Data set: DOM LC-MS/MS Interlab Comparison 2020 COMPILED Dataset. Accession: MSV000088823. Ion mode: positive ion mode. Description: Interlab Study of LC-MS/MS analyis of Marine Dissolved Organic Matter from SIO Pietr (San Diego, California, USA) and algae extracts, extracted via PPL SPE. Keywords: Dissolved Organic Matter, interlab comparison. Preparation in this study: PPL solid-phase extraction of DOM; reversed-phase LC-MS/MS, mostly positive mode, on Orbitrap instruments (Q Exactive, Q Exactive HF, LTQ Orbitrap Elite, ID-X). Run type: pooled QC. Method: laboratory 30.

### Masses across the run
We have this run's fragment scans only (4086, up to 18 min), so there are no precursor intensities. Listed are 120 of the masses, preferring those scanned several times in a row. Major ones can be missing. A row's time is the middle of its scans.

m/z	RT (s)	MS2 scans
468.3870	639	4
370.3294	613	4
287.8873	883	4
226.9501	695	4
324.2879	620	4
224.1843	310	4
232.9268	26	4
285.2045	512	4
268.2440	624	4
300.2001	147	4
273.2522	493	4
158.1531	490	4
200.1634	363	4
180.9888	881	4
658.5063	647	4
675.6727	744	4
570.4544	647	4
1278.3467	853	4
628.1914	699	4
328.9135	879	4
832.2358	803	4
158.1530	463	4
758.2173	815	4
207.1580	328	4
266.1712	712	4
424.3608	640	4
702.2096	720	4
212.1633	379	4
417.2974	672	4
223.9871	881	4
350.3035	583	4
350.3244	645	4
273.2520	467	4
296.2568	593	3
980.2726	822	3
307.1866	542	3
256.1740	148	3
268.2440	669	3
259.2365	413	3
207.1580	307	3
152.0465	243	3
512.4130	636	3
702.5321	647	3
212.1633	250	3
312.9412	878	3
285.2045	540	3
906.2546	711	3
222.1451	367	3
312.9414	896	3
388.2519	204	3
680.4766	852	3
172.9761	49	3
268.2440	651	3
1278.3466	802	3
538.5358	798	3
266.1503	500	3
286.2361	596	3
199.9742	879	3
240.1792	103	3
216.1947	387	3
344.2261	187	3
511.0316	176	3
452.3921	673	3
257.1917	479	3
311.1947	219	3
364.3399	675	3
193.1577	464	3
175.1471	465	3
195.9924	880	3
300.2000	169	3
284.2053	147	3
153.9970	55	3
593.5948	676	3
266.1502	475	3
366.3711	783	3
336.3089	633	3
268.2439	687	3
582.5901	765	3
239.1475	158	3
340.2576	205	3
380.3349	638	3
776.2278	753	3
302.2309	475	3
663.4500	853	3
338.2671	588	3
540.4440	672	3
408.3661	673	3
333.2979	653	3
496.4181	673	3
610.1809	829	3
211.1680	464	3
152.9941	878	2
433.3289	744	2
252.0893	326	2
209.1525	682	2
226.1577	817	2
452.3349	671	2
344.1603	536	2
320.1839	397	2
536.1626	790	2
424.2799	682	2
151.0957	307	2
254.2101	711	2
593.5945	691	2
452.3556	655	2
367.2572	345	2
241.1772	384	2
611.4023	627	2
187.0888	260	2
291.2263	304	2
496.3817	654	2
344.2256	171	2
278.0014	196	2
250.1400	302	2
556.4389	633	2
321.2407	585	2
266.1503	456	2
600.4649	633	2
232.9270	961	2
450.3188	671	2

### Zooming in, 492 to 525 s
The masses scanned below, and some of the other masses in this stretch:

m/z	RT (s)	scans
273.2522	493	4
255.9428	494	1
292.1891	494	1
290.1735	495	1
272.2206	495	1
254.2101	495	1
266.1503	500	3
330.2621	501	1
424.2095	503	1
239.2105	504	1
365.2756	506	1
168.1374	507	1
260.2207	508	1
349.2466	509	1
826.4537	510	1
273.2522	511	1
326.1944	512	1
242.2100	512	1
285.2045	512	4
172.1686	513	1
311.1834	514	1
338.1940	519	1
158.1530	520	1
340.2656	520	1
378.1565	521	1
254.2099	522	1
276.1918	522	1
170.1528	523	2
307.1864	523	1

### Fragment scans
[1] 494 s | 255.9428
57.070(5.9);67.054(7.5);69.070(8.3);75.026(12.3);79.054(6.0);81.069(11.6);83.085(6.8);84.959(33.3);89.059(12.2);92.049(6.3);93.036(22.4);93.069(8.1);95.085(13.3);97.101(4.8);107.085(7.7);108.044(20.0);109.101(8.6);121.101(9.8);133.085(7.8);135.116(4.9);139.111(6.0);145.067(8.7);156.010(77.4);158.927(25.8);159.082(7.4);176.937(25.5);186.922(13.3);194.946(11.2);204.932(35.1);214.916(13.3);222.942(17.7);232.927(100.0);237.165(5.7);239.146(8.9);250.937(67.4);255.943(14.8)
Likely inorganic or metal-containing ion. A better scan would help confirm this. (p = 0.78)

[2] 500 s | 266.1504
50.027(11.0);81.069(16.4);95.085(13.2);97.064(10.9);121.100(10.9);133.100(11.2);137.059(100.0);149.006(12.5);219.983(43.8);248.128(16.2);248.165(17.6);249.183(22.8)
Composition C13H25KNO2+; not identified further. Another ion of the same compound would help confirm this.

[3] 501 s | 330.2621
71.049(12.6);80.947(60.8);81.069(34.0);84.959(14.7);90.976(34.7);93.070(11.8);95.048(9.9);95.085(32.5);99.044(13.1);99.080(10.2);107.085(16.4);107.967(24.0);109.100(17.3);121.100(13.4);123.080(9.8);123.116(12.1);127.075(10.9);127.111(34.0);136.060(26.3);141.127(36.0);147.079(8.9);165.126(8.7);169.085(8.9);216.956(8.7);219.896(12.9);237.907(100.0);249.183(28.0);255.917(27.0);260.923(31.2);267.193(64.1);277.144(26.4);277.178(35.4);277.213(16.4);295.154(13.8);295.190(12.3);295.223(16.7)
Tentative composition C18H36NO4+.

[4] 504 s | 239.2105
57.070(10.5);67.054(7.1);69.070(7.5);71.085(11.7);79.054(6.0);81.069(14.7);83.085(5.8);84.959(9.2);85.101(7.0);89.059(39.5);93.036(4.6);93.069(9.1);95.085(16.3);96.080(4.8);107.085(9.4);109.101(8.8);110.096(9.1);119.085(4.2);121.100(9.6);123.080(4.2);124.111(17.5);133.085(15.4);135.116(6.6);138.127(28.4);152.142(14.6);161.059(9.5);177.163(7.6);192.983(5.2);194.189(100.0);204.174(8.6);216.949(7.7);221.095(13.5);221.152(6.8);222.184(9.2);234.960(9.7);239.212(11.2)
Tentative composition C14H27N2O+. (p = 0.81).
Annotated peaks:
239.212: C14H27N2O+ (precursor)
222.184: C14H24NO+ (loss of NH3)
204.174: C14H22N+ (loss of H2O + NH3)
194.189: C13H24N+ (loss of CH3NO)
177.163: C13H21+ (loss of CH6N2O)
152.142: C10H18N+ (loss of C4H9NO)
138.127: C9H16N+
135.116: C10H15+
124.111: C8H14N+
123.080: C8H11O+
121.100: C9H13+
119.085: C9H11+
110.096: C7H12N+
109.101: C8H13+
107.085: C8H11+
96.080: C6H10N+
95.085: C7H11+
93.069: C7H9+
85.101: C6H13+
83.085: C6H11+
81.069: C6H9+
79.054: C6H7+
71.085: C5H11+
69.070: C5H9+
67.054: C5H7+
57.070: C4H9+

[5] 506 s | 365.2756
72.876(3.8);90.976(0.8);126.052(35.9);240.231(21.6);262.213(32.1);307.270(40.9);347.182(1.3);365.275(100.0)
[M+Na]+ of C19H38N2O3: Lauramidopropyl betaine, CCCCCCCCCCCC(=O)NCCC[N+](C)(C)CC(=O)[O-], or an isomer much like it. (p = 0.94).
Annotated peaks:
365.275: C19H38N2NaO3+ (precursor)
307.270: C17H36N2NaO+ (loss of C2H2O2)
262.213: C15H29NNaO+
240.231: C15H30NO+
126.052: C4H9NNaO2+

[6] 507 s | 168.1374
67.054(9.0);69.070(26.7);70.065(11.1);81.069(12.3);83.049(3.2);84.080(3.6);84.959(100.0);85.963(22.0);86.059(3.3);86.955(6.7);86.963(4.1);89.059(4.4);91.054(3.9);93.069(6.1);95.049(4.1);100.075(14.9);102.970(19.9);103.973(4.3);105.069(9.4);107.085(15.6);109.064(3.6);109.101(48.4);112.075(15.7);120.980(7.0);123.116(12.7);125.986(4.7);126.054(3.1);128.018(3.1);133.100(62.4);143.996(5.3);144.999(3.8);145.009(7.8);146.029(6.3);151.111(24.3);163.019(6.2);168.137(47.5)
Likely formula C10H17NO ([M+H]+, ion C10H18NO+). (p = 0.82).
Annotated peaks:
168.137: C10H18NO+ (precursor)
151.111: C10H15O+ (loss of NH3)
133.100: C10H13+ (loss of H2O + NH3)
123.116: C9H15+ (loss of CH3NO)
112.075: C6H10NO+ (loss of C4H8)
109.101: C8H13+ (loss of C2H5NO)
107.085: C8H11+ (loss of C2H7NO)
105.069: C8H9+
100.075: C5H10NO+ (loss of C5H8)
95.049: C6H7O+ (loss of C4H11N)
93.069: C7H9+ (loss of C3H9NO)
81.069: C6H9+ (loss of C4H9NO)
70.065: C4H8N+ (loss of C6H10O)
69.070: C5H9+ (loss of C5H9NO)
67.054: C5H7+

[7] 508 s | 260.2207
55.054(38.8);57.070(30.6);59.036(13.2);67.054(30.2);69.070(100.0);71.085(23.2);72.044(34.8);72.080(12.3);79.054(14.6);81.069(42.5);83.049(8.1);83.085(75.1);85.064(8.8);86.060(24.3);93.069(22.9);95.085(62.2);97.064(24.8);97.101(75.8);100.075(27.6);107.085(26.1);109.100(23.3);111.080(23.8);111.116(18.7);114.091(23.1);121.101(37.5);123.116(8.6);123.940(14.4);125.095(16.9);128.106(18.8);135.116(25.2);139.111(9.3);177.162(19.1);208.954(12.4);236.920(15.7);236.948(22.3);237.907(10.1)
Composition C14H30NO3+; not identified further. (p = 1.00).
Annotated peaks:
177.162: C13H21+
139.111: C9H15O+
135.116: C10H15+
128.106: C7H14NO+
125.095: C8H13O+
123.116: C9H15+
121.101: C9H13+
114.091: C6H12NO+
111.116: C8H15+
111.080: C7H11O+
109.100: C8H13+
107.085: C8H11+
100.075: C5H10NO+
97.101: C7H13+
97.064: C6H9O+
95.085: C7H11+
93.069: C7H9+
86.060: C4H8NO+
85.064: C5H9O+
83.085: C6H11+
83.049: C5H7O+
81.069: C6H9+
79.054: C6H7+
72.080: C4H10N+
72.044: C3H6NO+
71.085: C5H11+
69.070: C5H9+
67.054: C5H7+
57.070: C4H9+
55.054: C4H7+

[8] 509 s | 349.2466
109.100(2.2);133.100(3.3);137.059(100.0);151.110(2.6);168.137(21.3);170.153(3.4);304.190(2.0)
Likely formula C20H32N2O3 ([M+H]+, ion C20H33N2O3+). (p = 0.79).
Annotated peaks:
168.137: C10H18NO+
137.059: C8H9O2+

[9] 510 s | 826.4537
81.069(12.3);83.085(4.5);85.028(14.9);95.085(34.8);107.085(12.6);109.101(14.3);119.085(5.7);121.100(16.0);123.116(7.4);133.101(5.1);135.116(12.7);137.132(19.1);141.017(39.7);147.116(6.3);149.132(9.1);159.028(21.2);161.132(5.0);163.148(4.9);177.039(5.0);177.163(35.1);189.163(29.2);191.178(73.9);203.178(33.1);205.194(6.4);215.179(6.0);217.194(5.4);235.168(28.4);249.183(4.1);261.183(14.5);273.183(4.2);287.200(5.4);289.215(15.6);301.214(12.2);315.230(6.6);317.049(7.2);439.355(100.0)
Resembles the [M+NH4]+ spectrum of Zingibroside R1 (CC1(C)CCC2(C(=O)O)CCC3(C)C(=CCC4C5(C)CCC(OC6OC(C(=O)O)C(O)C(O)C6OC6OC(CO)C(O)C(O)C6O)C(C)(C)C5CCC43C)C2C1, m/z 812.4791); the precursor differs by +O -H2. Formula C42H64O15, [M+NH4]+. Suggests CH2 oxidized to a carbonyl. The link is tentative.
Annotated peaks:
439.355: C30H47O2+
261.183: C17H25O2+
249.183: C16H25O2+
235.168: C15H23O2+
217.194: C16H25+
215.179: C16H23+
205.194: C15H25+
203.178: C15H23+
191.178: C14H23+
189.163: C14H21+
177.163: C13H21+
177.039: C6H9O6+
163.148: C12H19+
161.132: C12H17+
159.028: C6H7O5+
149.132: C11H17+
147.116: C11H15+
141.017: C6H5O4+
137.132: C10H17+
135.116: C10H15+
133.101: C10H13+
123.116: C9H15+
121.100: C9H13+
119.085: C9H11+
109.101: C8H13+
107.085: C8H11+
95.085: C7H11+
85.028: C4H5O2+
83.085: C6H11+
81.069: C6H9+

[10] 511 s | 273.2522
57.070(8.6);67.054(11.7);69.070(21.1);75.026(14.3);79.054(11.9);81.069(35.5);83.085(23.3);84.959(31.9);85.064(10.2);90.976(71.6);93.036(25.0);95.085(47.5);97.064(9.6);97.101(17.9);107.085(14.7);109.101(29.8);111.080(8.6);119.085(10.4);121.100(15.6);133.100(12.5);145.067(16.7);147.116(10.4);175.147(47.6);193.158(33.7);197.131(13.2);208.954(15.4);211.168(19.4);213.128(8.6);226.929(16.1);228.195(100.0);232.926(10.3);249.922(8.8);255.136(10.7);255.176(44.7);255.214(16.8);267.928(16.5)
Precursor loses C2H7N to 228.195. Low-mass fragments fit 97.101 C7H13+, 85.064 C5H9O+, 83.085 C6H11+, 69.070 C5H9+, 67.054 C5H7+, 57.070 C4H9+.

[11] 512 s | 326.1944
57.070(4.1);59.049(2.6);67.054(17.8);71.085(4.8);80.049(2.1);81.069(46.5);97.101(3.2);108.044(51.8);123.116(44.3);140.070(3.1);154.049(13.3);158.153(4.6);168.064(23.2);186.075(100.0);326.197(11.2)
Composition C17H28NO5+; not identified further. (p = 0.97).
Annotated peaks:
326.197: C17H28NO5+ (precursor)
186.075: C8H12NO4+
168.064: C8H10NO3+
158.153: C9H20NO+
154.049: C7H8NO3+
123.116: C9H15+
108.044: C6H6NO+
81.069: C6H9+
71.085: C5H11+
67.054: C5H7+
57.070: C4H9+

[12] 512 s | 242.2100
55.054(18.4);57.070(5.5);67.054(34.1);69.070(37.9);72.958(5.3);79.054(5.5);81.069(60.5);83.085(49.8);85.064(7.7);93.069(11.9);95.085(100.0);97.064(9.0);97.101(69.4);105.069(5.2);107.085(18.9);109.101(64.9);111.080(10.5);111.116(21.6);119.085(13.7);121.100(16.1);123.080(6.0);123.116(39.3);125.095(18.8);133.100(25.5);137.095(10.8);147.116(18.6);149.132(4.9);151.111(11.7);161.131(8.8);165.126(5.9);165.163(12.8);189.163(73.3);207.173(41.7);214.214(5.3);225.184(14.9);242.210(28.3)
Composition C14H28NO2+; not identified further. (p = 1.00).
Annotated peaks:
242.210: C14H28NO2+ (precursor)
225.184: C14H25O2+ (loss of NH3)
207.173: C14H23O+ (loss of H2O + NH3)
189.163: C14H21+ (loss of 2 H2O + NH3)
165.163: C12H21+ (loss of C2H7NO2)
165.126: C11H17O+
161.131: C12H17+
149.132: C11H17+
147.116: C11H15+
133.100: C10H13+
125.095: C8H13O+
123.116: C9H15+
123.080: C8H11O+
121.100: C9H13+
119.085: C9H11+
111.116: C8H15+
111.080: C7H11O+
109.101: C8H13+
107.085: C8H11+
105.069: C8H9+
97.101: C7H13+
97.064: C6H9O+
95.085: C7H11+
93.069: C7H9+
85.064: C5H9O+
83.085: C6H11+
81.069: C6H9+
79.054: C6H7+
69.070: C5H9+
67.054: C5H7+
57.070: C4H9+
55.054: C4H7+

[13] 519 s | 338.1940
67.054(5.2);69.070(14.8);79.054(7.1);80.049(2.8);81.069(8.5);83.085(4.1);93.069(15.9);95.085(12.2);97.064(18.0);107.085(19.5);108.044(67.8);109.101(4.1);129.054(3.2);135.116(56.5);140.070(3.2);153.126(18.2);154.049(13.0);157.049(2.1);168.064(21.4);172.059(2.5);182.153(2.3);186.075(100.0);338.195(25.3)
Level 3: related to the [M+H]+ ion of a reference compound, COC(=O)C(OC(=O)CCCCCCCCCO)c1ccccc1, with +N -CH (+0.9952 Da). Formula C18H27NO5, [M+H]+. The scaffold is a hypothesis.
Annotated peaks:
338.195: C18H28NO5+ (precursor)
168.064: C8H10NO3+
153.126: C10H17O+
135.116: C10H15+
109.101: C8H13+
108.044: C6H6NO+
107.085: C8H11+
97.064: C6H9O+
95.085: C7H11+
93.069: C7H9+
83.085: C6H11+
81.069: C6H9+
80.049: C5H6N+
79.054: C6H7+
69.070: C5H9+
67.054: C5H7+

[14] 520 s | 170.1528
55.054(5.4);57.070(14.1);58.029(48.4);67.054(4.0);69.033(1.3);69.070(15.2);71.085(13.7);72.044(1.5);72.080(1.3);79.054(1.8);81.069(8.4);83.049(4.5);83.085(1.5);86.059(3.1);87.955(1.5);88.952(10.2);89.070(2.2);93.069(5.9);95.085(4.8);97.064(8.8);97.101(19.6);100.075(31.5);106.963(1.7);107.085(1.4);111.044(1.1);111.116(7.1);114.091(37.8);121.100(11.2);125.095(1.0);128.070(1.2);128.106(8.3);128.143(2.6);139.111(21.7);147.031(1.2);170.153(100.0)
Composition C10H20NO+; not identified further. (p = 1.00).
Annotated peaks:
170.153: C10H20NO+ (precursor)
139.111: C9H15O+ (loss of CH5N)
128.143: C8H18N+ (loss of C2H2O)
128.106: C7H14NO+ (loss of C3H6)
121.100: C9H13+
114.091: C6H12NO+ (loss of C4H8)
111.116: C8H15+ (loss of C2H5NO)
100.075: C5H10NO+ (loss of C5H10)
97.101: C7H13+ (loss of C3H7NO)
97.064: C6H9O+ (loss of C4H11N)
95.085: C7H11+ (loss of C3H9NO)
93.069: C7H9+
86.059: C4H8NO+ (loss of C6H12)
83.049: C5H7O+ (loss of C5H13N)
81.069: C6H9+ (loss of C4H11NO)
71.085: C5H11+ (loss of C5H9NO)
69.070: C5H9+
67.054: C5H7+
58.029: C2H4NO+
57.070: C4H9+
55.054: C4H7+

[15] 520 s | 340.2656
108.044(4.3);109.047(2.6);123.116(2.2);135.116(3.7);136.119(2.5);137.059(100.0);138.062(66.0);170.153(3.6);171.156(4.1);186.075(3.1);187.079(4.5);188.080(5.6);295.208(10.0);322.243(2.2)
Precursor loses C2H7N to 295.208. Low-mass fragments fit 137.059 C8H9O2+.

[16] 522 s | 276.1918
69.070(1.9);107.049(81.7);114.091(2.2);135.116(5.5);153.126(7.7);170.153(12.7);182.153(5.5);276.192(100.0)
Composition C15H27NNaO2+; not identified further. Another ion of the same compound would help confirm this. (p = 0.94).
Annotated peaks:
276.192: C15H27NNaO2+ (precursor)
182.153: C11H20NO+ (loss of C4H7NaO)
170.153: C10H20NO+
153.126: C10H17O+
135.116: C10H15+
107.049: C7H7O+

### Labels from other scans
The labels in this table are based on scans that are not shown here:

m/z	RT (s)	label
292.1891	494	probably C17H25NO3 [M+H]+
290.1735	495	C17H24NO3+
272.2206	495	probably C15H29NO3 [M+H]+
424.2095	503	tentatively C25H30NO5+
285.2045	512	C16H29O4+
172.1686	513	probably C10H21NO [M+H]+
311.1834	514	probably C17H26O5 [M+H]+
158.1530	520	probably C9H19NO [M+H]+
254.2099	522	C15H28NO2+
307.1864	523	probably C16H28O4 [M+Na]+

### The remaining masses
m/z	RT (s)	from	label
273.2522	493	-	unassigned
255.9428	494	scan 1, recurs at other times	probably an inorganic or metal-containing ion (perhaps background, or a peak's tail)
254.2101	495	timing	probably [M+H-H2O]+ of the molecule that gives 272.2206 (C15H29NO3)
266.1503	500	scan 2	probably C13H25KNO2+
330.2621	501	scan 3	tentatively C18H36NO4+
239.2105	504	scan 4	tentatively C14H27N2O+
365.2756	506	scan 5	Lauramidopropyl betaine or an isomer, C19H38N2O3 [M+Na]+, usually a lab contaminant
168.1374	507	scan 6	probably C10H17NO [M+H]+
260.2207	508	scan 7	C14H30NO3+
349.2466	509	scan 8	probably C20H32N2O3 [M+H]+
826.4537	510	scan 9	probably C42H64O15 [M+NH4]+
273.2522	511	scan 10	unassigned
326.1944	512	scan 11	C17H28NO5+
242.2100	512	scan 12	C14H28NO2+
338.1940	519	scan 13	probably C18H27NO5 [M+H]+
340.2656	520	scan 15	unassigned
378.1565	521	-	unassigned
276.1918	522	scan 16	probably C15H27NNaO2+
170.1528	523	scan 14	C10H20NO+

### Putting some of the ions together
- At 495 s, 2 masses probably come from one molecule, C15H29NO3: 272.2206 [M+H]+ and 254.2101 [M+H-H2O]+.